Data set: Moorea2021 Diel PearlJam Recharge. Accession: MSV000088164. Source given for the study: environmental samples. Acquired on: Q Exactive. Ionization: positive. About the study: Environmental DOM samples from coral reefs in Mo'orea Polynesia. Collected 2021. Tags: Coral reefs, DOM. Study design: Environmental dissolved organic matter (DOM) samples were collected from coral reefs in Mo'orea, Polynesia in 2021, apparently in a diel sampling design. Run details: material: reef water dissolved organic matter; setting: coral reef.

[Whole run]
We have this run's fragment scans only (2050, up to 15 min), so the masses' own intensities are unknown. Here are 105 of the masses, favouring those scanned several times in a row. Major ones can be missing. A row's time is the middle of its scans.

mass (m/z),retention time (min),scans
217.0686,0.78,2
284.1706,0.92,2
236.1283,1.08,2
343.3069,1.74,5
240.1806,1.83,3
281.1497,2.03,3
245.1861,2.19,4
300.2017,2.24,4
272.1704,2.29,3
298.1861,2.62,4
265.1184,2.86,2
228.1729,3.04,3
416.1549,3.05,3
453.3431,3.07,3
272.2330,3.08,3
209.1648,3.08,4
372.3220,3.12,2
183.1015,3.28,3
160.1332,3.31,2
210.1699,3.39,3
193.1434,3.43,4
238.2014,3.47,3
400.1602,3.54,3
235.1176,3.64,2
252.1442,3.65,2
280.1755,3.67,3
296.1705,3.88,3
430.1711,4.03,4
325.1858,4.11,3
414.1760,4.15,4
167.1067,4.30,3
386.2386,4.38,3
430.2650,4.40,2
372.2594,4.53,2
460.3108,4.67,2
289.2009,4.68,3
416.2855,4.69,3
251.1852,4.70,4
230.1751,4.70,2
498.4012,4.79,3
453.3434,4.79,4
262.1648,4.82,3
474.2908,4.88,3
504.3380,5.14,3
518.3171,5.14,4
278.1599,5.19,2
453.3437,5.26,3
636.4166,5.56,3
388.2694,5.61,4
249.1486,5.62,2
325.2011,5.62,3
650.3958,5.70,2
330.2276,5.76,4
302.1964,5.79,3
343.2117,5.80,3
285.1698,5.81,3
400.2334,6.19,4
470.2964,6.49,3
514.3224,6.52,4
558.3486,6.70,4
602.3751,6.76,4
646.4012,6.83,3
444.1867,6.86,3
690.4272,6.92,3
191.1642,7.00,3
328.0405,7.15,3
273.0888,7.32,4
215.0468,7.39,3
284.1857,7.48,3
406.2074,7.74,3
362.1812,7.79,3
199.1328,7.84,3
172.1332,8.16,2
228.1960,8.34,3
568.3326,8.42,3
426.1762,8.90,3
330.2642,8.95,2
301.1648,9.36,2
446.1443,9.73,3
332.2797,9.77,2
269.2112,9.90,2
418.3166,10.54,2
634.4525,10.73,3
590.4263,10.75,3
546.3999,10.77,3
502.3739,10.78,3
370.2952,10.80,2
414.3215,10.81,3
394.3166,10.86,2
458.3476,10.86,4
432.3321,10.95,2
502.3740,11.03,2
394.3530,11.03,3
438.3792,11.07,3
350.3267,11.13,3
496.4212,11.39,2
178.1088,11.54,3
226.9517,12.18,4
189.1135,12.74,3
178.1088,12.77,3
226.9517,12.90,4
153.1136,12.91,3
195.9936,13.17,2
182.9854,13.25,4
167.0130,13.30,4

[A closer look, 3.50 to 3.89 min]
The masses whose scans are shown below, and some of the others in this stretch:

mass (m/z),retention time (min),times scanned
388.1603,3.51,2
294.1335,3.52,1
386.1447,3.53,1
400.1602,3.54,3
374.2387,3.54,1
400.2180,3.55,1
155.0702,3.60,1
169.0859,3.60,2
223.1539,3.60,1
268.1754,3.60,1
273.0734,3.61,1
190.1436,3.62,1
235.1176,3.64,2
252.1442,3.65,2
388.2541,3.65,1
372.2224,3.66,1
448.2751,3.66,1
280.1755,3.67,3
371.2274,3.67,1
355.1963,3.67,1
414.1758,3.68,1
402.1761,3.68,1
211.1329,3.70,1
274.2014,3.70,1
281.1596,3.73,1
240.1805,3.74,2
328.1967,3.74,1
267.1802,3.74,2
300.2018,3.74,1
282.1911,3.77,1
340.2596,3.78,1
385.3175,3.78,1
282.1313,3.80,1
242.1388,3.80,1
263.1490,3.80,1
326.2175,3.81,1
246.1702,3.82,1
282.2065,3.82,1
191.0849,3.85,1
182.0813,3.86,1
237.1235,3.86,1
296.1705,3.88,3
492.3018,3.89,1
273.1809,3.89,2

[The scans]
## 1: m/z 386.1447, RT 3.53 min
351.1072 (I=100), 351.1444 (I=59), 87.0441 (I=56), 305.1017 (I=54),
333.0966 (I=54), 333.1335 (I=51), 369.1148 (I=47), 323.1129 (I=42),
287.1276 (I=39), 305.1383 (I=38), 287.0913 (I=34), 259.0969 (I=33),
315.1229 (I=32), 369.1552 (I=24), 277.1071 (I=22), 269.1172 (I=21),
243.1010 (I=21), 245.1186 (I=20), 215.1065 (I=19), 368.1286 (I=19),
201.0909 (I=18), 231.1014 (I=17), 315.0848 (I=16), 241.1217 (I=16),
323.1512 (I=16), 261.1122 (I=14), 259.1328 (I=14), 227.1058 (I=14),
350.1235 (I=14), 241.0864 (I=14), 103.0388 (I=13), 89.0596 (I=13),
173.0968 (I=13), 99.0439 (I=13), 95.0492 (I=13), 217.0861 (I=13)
Likely formula C17H20O9 ([M+NH4]+, ion C17H24NO9+).
Peak assignments: m/z 87.0441 C4H7O2+; m/z 89.0596 C4H9O2+; m/z 95.0492 C6H7O+; m/z 99.0439 C5H7O2+; m/z 103.0388 C4H7O3+; m/z 173.0968 C12H13O+; m/z 201.0909 C13H13O2+; m/z 215.1065 C14H15O2+; m/z 217.0861 C13H13O3+; m/z 231.1014 C14H15O3+; m/z 241.0864 C15H13O3+; m/z 241.1217 C16H17O2+; m/z 243.1010 C15H15O3+; m/z 259.0969 C15H15O4+; m/z 259.1328 C16H19O3+; m/z 261.1122 C15H17O4+; m/z 277.1071 C15H17O5+; m/z 287.0913 C16H15O5+; m/z 305.1017 C16H17O6+; m/z 323.1129 C16H19O7+ (CH5NO2 lost); m/z 333.0966 C17H17O7+ (2 H2O + NH3 lost); m/z 350.1235 C17H20NO7+ (2 H2O lost); m/z 351.1072 C17H19O8+ (H2O + NH3 lost)

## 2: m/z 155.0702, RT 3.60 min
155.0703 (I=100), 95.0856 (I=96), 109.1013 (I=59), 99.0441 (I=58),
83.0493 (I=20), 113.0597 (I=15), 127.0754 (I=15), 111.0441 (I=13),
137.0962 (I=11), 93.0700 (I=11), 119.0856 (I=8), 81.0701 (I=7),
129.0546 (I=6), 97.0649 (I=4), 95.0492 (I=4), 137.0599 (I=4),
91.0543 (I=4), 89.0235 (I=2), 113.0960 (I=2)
Composition C8H11O3+; not identified further.
Peak assignments: m/z 81.0701 C6H9+ (C2H2O3 lost); m/z 83.0493 C5H7O+ (C3H4O2 lost); m/z 93.0700 C7H9+ (CH2O3 lost); m/z 95.0492 C6H7O+ (C2H4O2 lost); m/z 97.0649 C6H9O+ (C2H2O2 lost); m/z 99.0441 C5H7O2+ (C3H4O lost); m/z 111.0441 C6H7O2+ (C2H4O lost); m/z 113.0597 C6H9O2+ (C2H2O lost); m/z 127.0754 C7H11O2+ (CO lost); m/z 129.0546 C6H9O3+ (C2H2 lost); m/z 137.0599 C8H9O2+ (H2O lost); m/z 155.0703 C8H11O3+ (precursor)

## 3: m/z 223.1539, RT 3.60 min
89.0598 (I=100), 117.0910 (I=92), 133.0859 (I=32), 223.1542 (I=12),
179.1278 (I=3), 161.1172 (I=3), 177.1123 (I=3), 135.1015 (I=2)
Composition C10H23O5+; not identified further.
Peak assignments: m/z 89.0598 C4H9O2+; m/z 117.0910 C6H13O2+; m/z 133.0859 C6H13O3+ (C4H10O2 lost); m/z 223.1542 C10H23O5+ (precursor)

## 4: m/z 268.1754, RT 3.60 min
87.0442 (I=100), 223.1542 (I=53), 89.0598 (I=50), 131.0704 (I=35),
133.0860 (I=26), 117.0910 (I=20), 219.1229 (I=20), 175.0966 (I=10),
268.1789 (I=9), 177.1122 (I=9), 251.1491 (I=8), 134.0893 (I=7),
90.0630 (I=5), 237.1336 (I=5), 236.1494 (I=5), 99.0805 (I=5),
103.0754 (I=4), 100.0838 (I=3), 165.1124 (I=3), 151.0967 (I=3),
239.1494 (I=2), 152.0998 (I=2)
Likely formula C11H22O6 ([M+NH4]+, ion C11H26NO6+).
Peak assignments: m/z 87.0442 C4H7O2+; m/z 89.0598 C4H9O2+; m/z 99.0805 C6H11O+; m/z 103.0754 C5H11O2+; m/z 117.0910 C6H13O2+; m/z 131.0704 C6H11O3+; m/z 133.0860 C6H13O3+; m/z 175.0966 C8H15O4+; m/z 177.1122 C8H17O4+ (C3H9NO2 lost); m/z 219.1229 C10H19O5+; m/z 223.1542 C10H23O5+ (CH3NO lost); m/z 236.1494 C10H22NO5+ (CH4O lost); m/z 237.1336 C10H21O6+ (CH5N lost); m/z 251.1491 C11H23O6+ (NH3 lost); m/z 268.1789 C11H26NO6+ (precursor)

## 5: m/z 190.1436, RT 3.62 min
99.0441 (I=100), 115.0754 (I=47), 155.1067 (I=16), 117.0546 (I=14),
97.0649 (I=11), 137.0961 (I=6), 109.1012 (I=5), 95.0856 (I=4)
Composition C9H20NO3+; not identified further.
Peak assignments: m/z 95.0856 C7H11+; m/z 97.0649 C6H9O+; m/z 99.0441 C5H7O2+; m/z 109.1012 C8H13+; m/z 115.0754 C6H11O2+ (C3H9NO lost); m/z 117.0546 C5H9O3+ (C4H11N lost); m/z 137.0961 C9H13O+ (2 H2O + NH3 lost); m/z 155.1067 C9H15O2+ (H2O + NH3 lost)

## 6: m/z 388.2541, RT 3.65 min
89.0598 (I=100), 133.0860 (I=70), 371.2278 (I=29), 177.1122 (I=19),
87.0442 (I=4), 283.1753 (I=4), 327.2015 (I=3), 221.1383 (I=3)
[M+NH4]+ of C16H34O9: Octaethylene glycol, OCCOCCOCCOCCOCCOCCOCCOCCO.
Peak assignments: m/z 87.0442 C4H7O2+; m/z 89.0598 C4H9O2+ from *CCOCCO; m/z 133.0860 C6H13O3+ from *CCOCCOCCO; m/z 177.1122 C8H17O4+ from *CCOCCOCCOCCO; m/z 371.2278 C16H35O9+ (NH3 lost)
Structure candidates for C16H34O9 [M+NH4]+, most likely first: Octaethylene glycol, OCCOCCOCCOCCOCCOCCOCCOCCO: 91%; none of these: 9%

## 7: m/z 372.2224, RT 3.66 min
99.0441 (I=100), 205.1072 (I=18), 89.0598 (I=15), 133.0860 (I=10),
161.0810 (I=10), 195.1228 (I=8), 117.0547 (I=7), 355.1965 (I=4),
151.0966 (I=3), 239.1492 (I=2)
Likely formula C15H30O9 ([M+NH4]+, ion C15H34NO9+).
Peak assignments: m/z 89.0598 C4H9O2+; m/z 99.0441 C5H7O2+; m/z 117.0547 C5H9O3+; m/z 133.0860 C6H13O3+; m/z 161.0810 C7H13O4+; m/z 195.1228 C8H19O5+; m/z 355.1965 C15H31O9+ (NH3 lost)

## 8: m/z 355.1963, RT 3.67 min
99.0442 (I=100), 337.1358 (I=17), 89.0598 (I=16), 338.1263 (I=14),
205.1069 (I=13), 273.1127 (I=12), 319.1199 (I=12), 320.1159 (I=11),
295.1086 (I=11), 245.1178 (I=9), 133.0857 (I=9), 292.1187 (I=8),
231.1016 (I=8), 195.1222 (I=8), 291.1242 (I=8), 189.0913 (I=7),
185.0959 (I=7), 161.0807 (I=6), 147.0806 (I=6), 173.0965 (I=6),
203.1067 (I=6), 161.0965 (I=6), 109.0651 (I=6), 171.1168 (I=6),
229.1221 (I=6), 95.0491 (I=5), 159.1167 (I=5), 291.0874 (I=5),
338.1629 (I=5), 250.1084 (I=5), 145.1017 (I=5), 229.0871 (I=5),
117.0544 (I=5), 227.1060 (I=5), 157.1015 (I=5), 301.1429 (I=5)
Appears at about the same time as scan 7, and together they fit one molecule, C15H30O9, as [M+NH4]+ there and [M+H]+ here. [M+H]+ of C15H30O9; best candidate, uncertain: O=C(O)CCOCCOCCOCCOCCOCCOCCO.
Peak assignments: m/z 89.0598 C4H9O2+; m/z 95.0491 C6H7O+; m/z 99.0442 C5H7O2+; m/z 109.0651 C7H9O+; m/z 117.0544 C5H9O3+; m/z 133.0857 C6H13O3+; m/z 145.1017 C11H13+; m/z 147.0806 C10H11O+; m/z 157.1015 C12H13+; m/z 159.1167 C12H15+; m/z 161.0807 C7H13O4+; m/z 161.0965 C11H13O+; m/z 171.1168 C13H15+; m/z 173.0965 C12H13O+; m/z 185.0959 C13H13O+; m/z 189.0913 C12H13O2+; m/z 195.1222 C8H19O5+; m/z 205.1069 C9H17O5+
Structure candidates for C15H30O9 [M+H]+, most likely first: O=C(O)CCOCCOCCOCCOCCOCCOCCO: 69%; none of these: 31%

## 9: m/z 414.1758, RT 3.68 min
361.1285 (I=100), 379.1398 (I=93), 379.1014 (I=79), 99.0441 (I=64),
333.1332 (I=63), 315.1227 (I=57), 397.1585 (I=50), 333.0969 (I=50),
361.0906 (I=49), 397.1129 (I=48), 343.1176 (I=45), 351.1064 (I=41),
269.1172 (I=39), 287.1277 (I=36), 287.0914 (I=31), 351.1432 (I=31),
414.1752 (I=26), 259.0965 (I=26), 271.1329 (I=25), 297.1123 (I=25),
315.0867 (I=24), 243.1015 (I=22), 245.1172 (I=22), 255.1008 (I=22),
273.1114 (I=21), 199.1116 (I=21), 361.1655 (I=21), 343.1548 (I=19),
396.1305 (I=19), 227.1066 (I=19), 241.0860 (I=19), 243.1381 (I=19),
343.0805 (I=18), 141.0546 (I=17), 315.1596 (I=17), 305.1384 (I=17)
Likely formula C19H24O9 ([M+NH4]+, ion C19H28NO9+).
Peak assignments: m/z 99.0441 C5H7O2+; m/z 141.0546 C7H9O3+; m/z 199.1116 C14H15O+; m/z 227.1066 C15H15O2+; m/z 243.1381 C16H19O2+; m/z 245.1172 C15H17O3+; m/z 269.1172 C17H17O3+; m/z 271.1329 C17H19O3+; m/z 287.0914 C16H15O5+; m/z 287.1277 C17H19O4+; m/z 297.1123 C18H17O4+; m/z 305.1384 C17H21O5+; m/z 315.0867 C17H15O6+; m/z 315.1227 C18H19O5+; m/z 333.0969 C17H17O7+; m/z 333.1332 C18H21O6+; m/z 343.1176 C19H19O6+; m/z 351.1432 C18H23O7+ (CH5NO2 lost); m/z 361.1285 C19H21O7+ (2 H2O + NH3 lost); m/z 379.1398 C19H23O8+ (H2O + NH3 lost); m/z 414.1752 C19H28NO9+ (precursor)

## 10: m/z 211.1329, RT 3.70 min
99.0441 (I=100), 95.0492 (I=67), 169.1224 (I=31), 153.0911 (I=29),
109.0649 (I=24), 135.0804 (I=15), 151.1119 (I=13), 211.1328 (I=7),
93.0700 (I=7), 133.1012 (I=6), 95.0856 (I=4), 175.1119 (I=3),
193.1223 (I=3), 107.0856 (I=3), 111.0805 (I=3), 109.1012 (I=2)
Composition C12H19O3+; not identified further.
Peak assignments: m/z 93.0700 C7H9+; m/z 95.0492 C6H7O+; m/z 99.0441 C5H7O2+; m/z 109.0649 C7H9O+; m/z 133.1012 C10H13+ (C2H6O3 lost); m/z 135.0804 C9H11O+ (C3H8O2 lost); m/z 151.1119 C10H15O+ (C2H4O2 lost); m/z 153.0911 C9H13O2+ (C3H6O lost); m/z 169.1224 C10H17O2+ (C2H2O lost); m/z 211.1328 C12H19O3+ (precursor)

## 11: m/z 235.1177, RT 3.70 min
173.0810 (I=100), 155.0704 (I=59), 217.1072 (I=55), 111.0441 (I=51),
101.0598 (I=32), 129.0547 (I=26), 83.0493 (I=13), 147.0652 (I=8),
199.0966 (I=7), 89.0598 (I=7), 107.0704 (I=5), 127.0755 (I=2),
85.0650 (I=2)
[M+H]+ of C10H18O6; best candidate, uncertain: 6-[2-(2-hydroxyethoxy)ethoxy]-6-oxohexanoic acid, O=C(O)CCCCC(=O)OCCOCCO.
Peak assignments: m/z 83.0493 C5H7O+; m/z 89.0598 C4H9O2+; m/z 101.0598 C5H9O2+; m/z 107.0704 C4H11O3+; m/z 111.0441 C6H7O2+; m/z 129.0547 C6H9O3+; m/z 147.0652 C6H11O4+ (C4H8O2 lost); m/z 155.0704 C8H11O3+; m/z 173.0810 C8H13O4+ (C2H6O2 lost); m/z 199.0966 C10H15O4+ (2 H2O lost); m/z 217.1072 C10H17O5+ (H2O lost)
Structure candidates for C10H18O6 [M+H]+, most likely first: 6-[2-(2-hydroxyethoxy)ethoxy]-6-oxohexanoic acid, O=C(O)CCCCC(=O)OCCOCCO: 53%; bis(2-hydroxyethyl) hexanedioate, O=C(CCCCC(=O)OCCO)OCCO: 18%; none of these: 29%

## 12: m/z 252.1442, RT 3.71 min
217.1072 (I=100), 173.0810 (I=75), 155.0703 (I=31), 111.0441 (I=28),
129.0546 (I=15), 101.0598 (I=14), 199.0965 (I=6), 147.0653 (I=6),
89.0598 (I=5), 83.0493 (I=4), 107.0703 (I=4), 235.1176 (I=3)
Appears at about the same time as scan 11, and the two masses fit one molecule, C10H18O6, as [M+H]+ there and [M+NH4]+ here. So this ion is probably C10H22NO6+.
Peak assignments: m/z 83.0493 C5H7O+; m/z 89.0598 C4H9O2+; m/z 101.0598 C5H9O2+; m/z 111.0441 C6H7O2+; m/z 129.0546 C6H9O3+; m/z 147.0653 C6H11O4+; m/z 155.0703 C8H11O3+; m/z 173.0810 C8H13O4+; m/z 199.0965 C10H15O4+ (2 H2O + NH3 lost); m/z 217.1072 C10H17O5+ (H2O + NH3 lost)

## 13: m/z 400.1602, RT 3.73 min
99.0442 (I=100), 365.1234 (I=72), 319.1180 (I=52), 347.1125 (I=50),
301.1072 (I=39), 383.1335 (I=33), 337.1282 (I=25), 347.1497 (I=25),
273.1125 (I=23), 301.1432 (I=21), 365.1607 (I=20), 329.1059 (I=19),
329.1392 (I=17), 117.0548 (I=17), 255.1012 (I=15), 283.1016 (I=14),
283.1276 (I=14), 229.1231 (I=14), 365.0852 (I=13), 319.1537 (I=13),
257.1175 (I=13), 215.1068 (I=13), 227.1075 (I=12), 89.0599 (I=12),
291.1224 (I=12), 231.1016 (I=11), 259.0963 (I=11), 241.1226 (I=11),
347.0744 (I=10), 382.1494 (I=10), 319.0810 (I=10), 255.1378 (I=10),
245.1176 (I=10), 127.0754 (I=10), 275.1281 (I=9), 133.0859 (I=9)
Likely formula C18H22O9 ([M+NH4]+, ion C18H26NO9+).
Peak assignments: m/z 89.0599 C4H9O2+; m/z 99.0442 C5H7O2+; m/z 117.0548 C5H9O3+; m/z 127.0754 C7H11O2+; m/z 133.0859 C6H13O3+; m/z 215.1068 C14H15O2+; m/z 227.1075 C15H15O2+; m/z 229.1231 C15H17O2+; m/z 231.1016 C14H15O3+; m/z 241.1226 C16H17O2+; m/z 245.1176 C15H17O3+; m/z 255.1012 C16H15O3+; m/z 255.1378 C17H19O2+; m/z 257.1175 C16H17O3+; m/z 259.0963 C15H15O4+; m/z 273.1125 C16H17O4+; m/z 275.1281 C16H19O4+; m/z 291.1224 C16H19O5+; m/z 301.1072 C17H17O5+; m/z 319.0810 C16H15O7+; m/z 319.1180 C17H19O6+; m/z 337.1282 C17H21O7+ (CH5NO2 lost); m/z 347.1125 C18H19O7+ (2 H2O + NH3 lost); m/z 365.1234 C18H21O8+ (H2O + NH3 lost); m/z 382.1494 C18H24NO8+ (H2O lost); m/z 383.1335 C18H23O9+ (NH3 lost)

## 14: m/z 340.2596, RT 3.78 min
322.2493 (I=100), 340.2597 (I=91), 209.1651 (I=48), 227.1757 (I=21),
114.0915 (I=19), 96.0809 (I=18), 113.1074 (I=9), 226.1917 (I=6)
Composition C18H34N3O3+; not identified further. Class: Lactams.
Peak assignments: m/z 96.0809 C6H10N+; m/z 113.1074 C6H13N2+; m/z 114.0915 C6H12NO+; m/z 209.1651 C12H21N2O+; m/z 226.1917 C12H24N3O+; m/z 227.1757 C12H23N2O2+; m/z 322.2493 C18H32N3O2+ (H2O lost); m/z 340.2597 C18H34N3O3+ (precursor)

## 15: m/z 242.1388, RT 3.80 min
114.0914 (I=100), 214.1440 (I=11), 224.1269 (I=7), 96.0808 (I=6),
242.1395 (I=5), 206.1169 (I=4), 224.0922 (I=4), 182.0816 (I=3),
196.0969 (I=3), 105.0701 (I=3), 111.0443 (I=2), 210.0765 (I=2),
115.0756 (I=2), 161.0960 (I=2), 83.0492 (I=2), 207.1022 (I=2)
Composition C12H20NO4+; not identified further.
Peak assignments: m/z 96.0808 C6H10N+; m/z 114.0914 C6H12NO+; m/z 206.1169 C12H16NO2+ (2 H2O lost); m/z 214.1440 C11H20NO3+ (CO lost); m/z 242.1395 C12H20NO4+ (precursor)
Structure candidates, most likely first: 6-(5-carboxypentylamino)-6-oxohexanoic acid, O=C(O)CCCCCNC(=O)CCCCC(=O)O as [M+H-H2O]+: 18%; 6-(2,7-dioxoazepan-1-yl)hexanoic acid, O=C(O)CCCCCN1C(=O)CCCCC1=O as [M+H]+: 5%; none of these: 77%

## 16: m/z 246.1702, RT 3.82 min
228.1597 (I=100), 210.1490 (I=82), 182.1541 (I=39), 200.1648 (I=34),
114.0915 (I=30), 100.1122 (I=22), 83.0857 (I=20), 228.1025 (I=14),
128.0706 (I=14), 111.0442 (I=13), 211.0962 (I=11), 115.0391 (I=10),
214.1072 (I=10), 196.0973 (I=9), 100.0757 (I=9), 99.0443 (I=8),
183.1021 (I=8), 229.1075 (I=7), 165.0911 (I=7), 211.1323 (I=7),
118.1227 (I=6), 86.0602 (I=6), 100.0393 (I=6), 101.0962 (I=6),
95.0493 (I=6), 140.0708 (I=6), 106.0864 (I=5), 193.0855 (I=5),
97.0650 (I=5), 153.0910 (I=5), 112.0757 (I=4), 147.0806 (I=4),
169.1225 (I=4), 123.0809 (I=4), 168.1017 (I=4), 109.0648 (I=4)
Composition C12H24NO4+; not identified further.
Peak assignments: m/z 83.0857 C6H11+; m/z 86.0602 C4H8NO+; m/z 95.0493 C6H7O+; m/z 97.0650 C6H9O+; m/z 99.0443 C5H7O2+; m/z 100.0393 C4H6NO2+; m/z 100.0757 C5H10NO+; m/z 100.1122 C6H14N+; m/z 101.0962 C6H13O+; m/z 106.0864 C4H12NO2+; m/z 111.0442 C6H7O2+; m/z 112.0757 C6H10NO+; m/z 114.0915 C6H12NO+; m/z 115.0391 C5H7O3+; m/z 118.1227 C6H16NO+; m/z 128.0706 C6H10NO2+; m/z 147.0806 C10H11O+; m/z 153.0910 C9H13O2+; m/z 165.0911 C10H13O2+; m/z 182.1541 C11H20NO+ (CH2O2 + H2O lost); m/z 183.1021 C10H15O3+; m/z 200.1648 C11H22NO2+ (CH2O2 lost); m/z 210.1490 C12H20NO2+ (2 H2O lost); m/z 211.1323 C12H19O3+ (H2O + NH3 lost); m/z 228.1597 C12H22NO3+ (H2O lost)

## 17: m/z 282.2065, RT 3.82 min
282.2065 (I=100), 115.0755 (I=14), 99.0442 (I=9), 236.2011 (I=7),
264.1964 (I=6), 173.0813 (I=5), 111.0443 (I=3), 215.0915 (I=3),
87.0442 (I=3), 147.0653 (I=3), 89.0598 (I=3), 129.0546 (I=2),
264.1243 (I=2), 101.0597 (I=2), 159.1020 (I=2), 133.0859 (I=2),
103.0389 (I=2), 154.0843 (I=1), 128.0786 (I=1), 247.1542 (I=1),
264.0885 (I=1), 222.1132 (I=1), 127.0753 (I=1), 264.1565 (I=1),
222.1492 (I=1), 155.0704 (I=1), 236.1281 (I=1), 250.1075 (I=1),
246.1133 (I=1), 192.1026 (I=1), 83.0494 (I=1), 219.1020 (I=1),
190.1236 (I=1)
Composition C16H28NO3+; not identified further.
Peak assignments: m/z 83.0494 C5H7O+; m/z 87.0442 C4H7O2+; m/z 99.0442 C5H7O2+; m/z 101.0597 C5H9O2+; m/z 103.0389 C4H7O3+; m/z 111.0443 C6H7O2+; m/z 115.0755 C6H11O2+; m/z 127.0753 C7H11O2+; m/z 129.0546 C6H9O3+; m/z 155.0704 C8H11O3+; m/z 159.1020 C8H15O3+; m/z 222.1492 C13H20NO2+ (C3H8O lost); m/z 236.2011 C15H26NO+ (CH2O2 lost); m/z 264.1964 C16H26NO2+ (H2O lost); m/z 282.2065 C16H28NO3+ (precursor)

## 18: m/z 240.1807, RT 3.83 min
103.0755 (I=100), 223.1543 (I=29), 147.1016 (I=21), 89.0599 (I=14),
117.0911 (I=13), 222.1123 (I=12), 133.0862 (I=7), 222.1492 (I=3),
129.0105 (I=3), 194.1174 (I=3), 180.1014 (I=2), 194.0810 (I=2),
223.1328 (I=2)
[M+NH4]+ of C10H22O5: Tetraglyme, COCCOCCOCCOCCOC.
Peak assignments: m/z 89.0599 C4H9O2+ from *COCCOC; m/z 103.0755 C5H11O2+ from *CCOCCOC; m/z 117.0911 C6H13O2+; m/z 147.1016 C7H15O3+ from *CCOCCOCCOC; m/z 223.1543 C10H23O5+ (NH3 lost)
Structure candidates for C10H22O5 [M+NH4]+, most likely first: Tetraglyme, COCCOCCOCCOCCOC: 93%; none of these: 7%

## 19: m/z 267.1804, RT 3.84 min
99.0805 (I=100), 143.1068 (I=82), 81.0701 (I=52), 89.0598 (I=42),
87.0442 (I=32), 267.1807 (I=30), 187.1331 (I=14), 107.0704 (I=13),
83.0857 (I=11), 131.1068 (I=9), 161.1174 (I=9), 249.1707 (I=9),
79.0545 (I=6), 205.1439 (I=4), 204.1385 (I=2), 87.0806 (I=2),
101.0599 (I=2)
Likely formula C12H26O6 ([M+H]+, ion C12H27O6+).
Peak assignments: m/z 79.0545 C6H7+; m/z 81.0701 C6H9+; m/z 83.0857 C6H11+; m/z 87.0442 C4H7O2+; m/z 89.0598 C4H9O2+; m/z 99.0805 C6H11O+; m/z 107.0704 C4H11O3+; m/z 131.1068 C7H15O2+; m/z 143.1068 C8H15O2+; m/z 161.1174 C8H17O3+; m/z 187.1331 C10H19O3+; m/z 249.1707 C12H25O5+ (H2O lost); m/z 267.1807 C12H27O6+ (precursor)
Structure candidates for C12H26O6 [M+H]+, most likely first: CCC(CO)(COCCO)COCCOCCO (in silico): 9%; 2-[2,2-bis(2-hydroxyethoxymethyl)butoxy]ethanol, CCC(COCCO)(COCCO)COCCO: 3%; none of these: 88%

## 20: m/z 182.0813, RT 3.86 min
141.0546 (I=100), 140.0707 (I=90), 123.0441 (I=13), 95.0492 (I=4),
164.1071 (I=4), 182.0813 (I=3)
Composition C9H12NO3+; not identified further.
Peak assignments: m/z 95.0492 C6H7O+ (C3H5NO2 lost); m/z 123.0441 C7H7O2+ (C2H5NO lost); m/z 140.0707 C7H10NO2+ (C2H2O lost); m/z 141.0546 C7H9O3+ (C2H3N lost); m/z 182.0813 C9H12NO3+ (precursor)

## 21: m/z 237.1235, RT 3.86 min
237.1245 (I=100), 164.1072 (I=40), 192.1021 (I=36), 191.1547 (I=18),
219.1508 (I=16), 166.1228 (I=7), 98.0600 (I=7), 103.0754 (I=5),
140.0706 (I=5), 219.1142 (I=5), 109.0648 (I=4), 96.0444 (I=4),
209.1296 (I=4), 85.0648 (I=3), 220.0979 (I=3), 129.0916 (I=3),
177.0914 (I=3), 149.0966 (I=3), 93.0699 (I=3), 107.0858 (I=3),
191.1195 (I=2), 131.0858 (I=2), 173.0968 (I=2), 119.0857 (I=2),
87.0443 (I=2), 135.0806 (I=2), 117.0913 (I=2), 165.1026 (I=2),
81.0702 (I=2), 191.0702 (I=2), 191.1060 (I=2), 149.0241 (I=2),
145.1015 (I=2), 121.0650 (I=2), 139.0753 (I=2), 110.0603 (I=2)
Composition C12H17N2O3+; not identified further.
Peak assignments: m/z 81.0702 C6H9+; m/z 85.0648 C5H9O+; m/z 87.0443 C4H7O2+; m/z 93.0699 C7H9+; m/z 96.0444 C5H6NO+; m/z 98.0600 C5H8NO+; m/z 103.0754 C5H11O2+; m/z 107.0858 C8H11+; m/z 109.0648 C7H9O+; m/z 110.0603 C6H8NO+; m/z 117.0913 C6H13O2+; m/z 119.0857 C9H11+; m/z 121.0650 C8H9O+; m/z 129.0916 C7H13O2+; m/z 131.0858 C10H11+; m/z 135.0806 C9H11O+; m/z 139.0753 C8H11O2+ (C4H6N2O lost); m/z 140.0706 C7H10NO2+ (C5H7NO lost); m/z 145.1015 C11H13+ (CH4N2O3 lost); m/z 149.0241 C8H5O3+ (C4H12N2 lost); m/z 149.0966 C10H13O+ (C2H4N2O2 lost); m/z 164.1072 C10H14NO+ (C2H3NO2 lost); m/z 165.1026 C9H13N2O+ (C3H4O2 lost); m/z 166.1228 C10H16NO+ (C2HNO2 lost); m/z 177.0914 C11H13O2+ (CH4N2O lost); m/z 191.0702 C11H11O3+ (CH6N2 lost); m/z 192.1021 C11H14NO2+ (CH3NO lost); m/z 209.1296 C11H17N2O2+ (CO lost); m/z 220.0979 C12H14NO3+ (NH3 lost); m/z 237.1245 C12H17N2O3+ (precursor)

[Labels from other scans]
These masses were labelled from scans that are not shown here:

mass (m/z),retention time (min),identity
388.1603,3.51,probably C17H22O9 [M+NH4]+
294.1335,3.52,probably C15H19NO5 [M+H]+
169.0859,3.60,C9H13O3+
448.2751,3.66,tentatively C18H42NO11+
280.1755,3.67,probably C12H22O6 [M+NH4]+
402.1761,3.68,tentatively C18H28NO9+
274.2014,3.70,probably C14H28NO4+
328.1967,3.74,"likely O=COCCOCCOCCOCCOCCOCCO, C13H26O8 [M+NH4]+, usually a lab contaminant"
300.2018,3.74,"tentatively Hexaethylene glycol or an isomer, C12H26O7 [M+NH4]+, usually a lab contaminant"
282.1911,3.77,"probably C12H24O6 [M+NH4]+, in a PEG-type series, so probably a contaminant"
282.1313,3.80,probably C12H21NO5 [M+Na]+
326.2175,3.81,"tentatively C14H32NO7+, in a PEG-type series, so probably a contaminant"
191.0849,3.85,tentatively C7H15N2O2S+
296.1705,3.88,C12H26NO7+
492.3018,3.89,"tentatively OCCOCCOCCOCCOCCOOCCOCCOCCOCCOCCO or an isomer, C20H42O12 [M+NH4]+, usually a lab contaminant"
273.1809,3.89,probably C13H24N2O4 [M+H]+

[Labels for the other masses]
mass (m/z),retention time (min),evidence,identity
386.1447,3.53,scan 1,probably C17H20O9 [M+NH4]+
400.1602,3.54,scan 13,probably C18H22O9 [M+NH4]+
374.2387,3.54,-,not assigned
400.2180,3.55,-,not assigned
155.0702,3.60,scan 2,C8H11O3+
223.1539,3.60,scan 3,"C10H23O5+, in a PEG-type series, so probably a contaminant"
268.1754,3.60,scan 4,probably C11H22O6 [M+NH4]+
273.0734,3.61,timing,"probably [M+K]+ of the molecule that gives 235.1176 (C10H18O6), usually a lab contaminant"
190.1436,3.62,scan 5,C9H20NO3+
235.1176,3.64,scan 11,"tentatively 6-[2-(2-hydroxyethoxy)ethoxy]-6-oxohexanoic acid, C10H18O6 [M+H]+, usually a lab contaminant"
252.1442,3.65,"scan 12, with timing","probably [M+NH4]+ of the molecule that gives 235.1176 (C10H18O6), usually a lab contaminant"
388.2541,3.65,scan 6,"Octaethylene glycol, C16H34O9 [M+NH4]+, usually a lab contaminant"
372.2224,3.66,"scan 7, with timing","probably [M+NH4]+ of the molecule that gives 355.1963 (tentatively O=C(O)CCOCCOCCOCCOCCOCCOCCO), usually a lab contaminant"
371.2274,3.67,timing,"probably [M+H]+ of the molecule that gives 388.2541 (Octaethylene glycol), usually a lab contaminant"
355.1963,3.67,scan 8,"tentatively O=C(O)CCOCCOCCOCCOCCOCCOCCO, C15H30O9 [M+H]+, usually a lab contaminant"
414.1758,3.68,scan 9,probably C19H24O9 [M+NH4]+
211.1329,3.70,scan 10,C12H19O3+
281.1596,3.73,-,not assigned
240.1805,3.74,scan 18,"Tetraglyme, C10H22O5 [M+NH4]+, usually a lab contaminant"
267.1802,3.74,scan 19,"probably C12H26O6 [M+H]+, in a PEG-type series, so probably a contaminant"
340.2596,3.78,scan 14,C18H34N3O3+
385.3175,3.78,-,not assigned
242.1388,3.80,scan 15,C12H20NO4+
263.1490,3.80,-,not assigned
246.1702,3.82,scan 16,C12H24NO4+
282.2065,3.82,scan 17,C16H28NO3+
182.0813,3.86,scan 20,C9H12NO3+
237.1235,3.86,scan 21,C12H17N2O3+

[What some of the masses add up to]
- At 3.64 min, 3 masses probably come from one molecule, tentatively 6-[2-(2-hydroxyethoxy)ethoxy]-6-oxohexanoic acid (C10H18O6), usually a lab contaminant: 235.1176 [M+H]+, 252.1442 [M+NH4]+ and 273.0734 [M+K]+.
- At 3.65 min, 2 masses probably come from one molecule, Octaethylene glycol (C16H34O9), usually a lab contaminant: 388.2541 [M+NH4]+ and 371.2274 [M+H]+.
- At 3.67 min, 2 masses probably come from one molecule, tentatively O=C(O)CCOCCOCCOCCOCCOCCOCCO (C15H30O9), usually a lab contaminant: 355.1963 [M+H]+ and 372.2224 [M+NH4]+.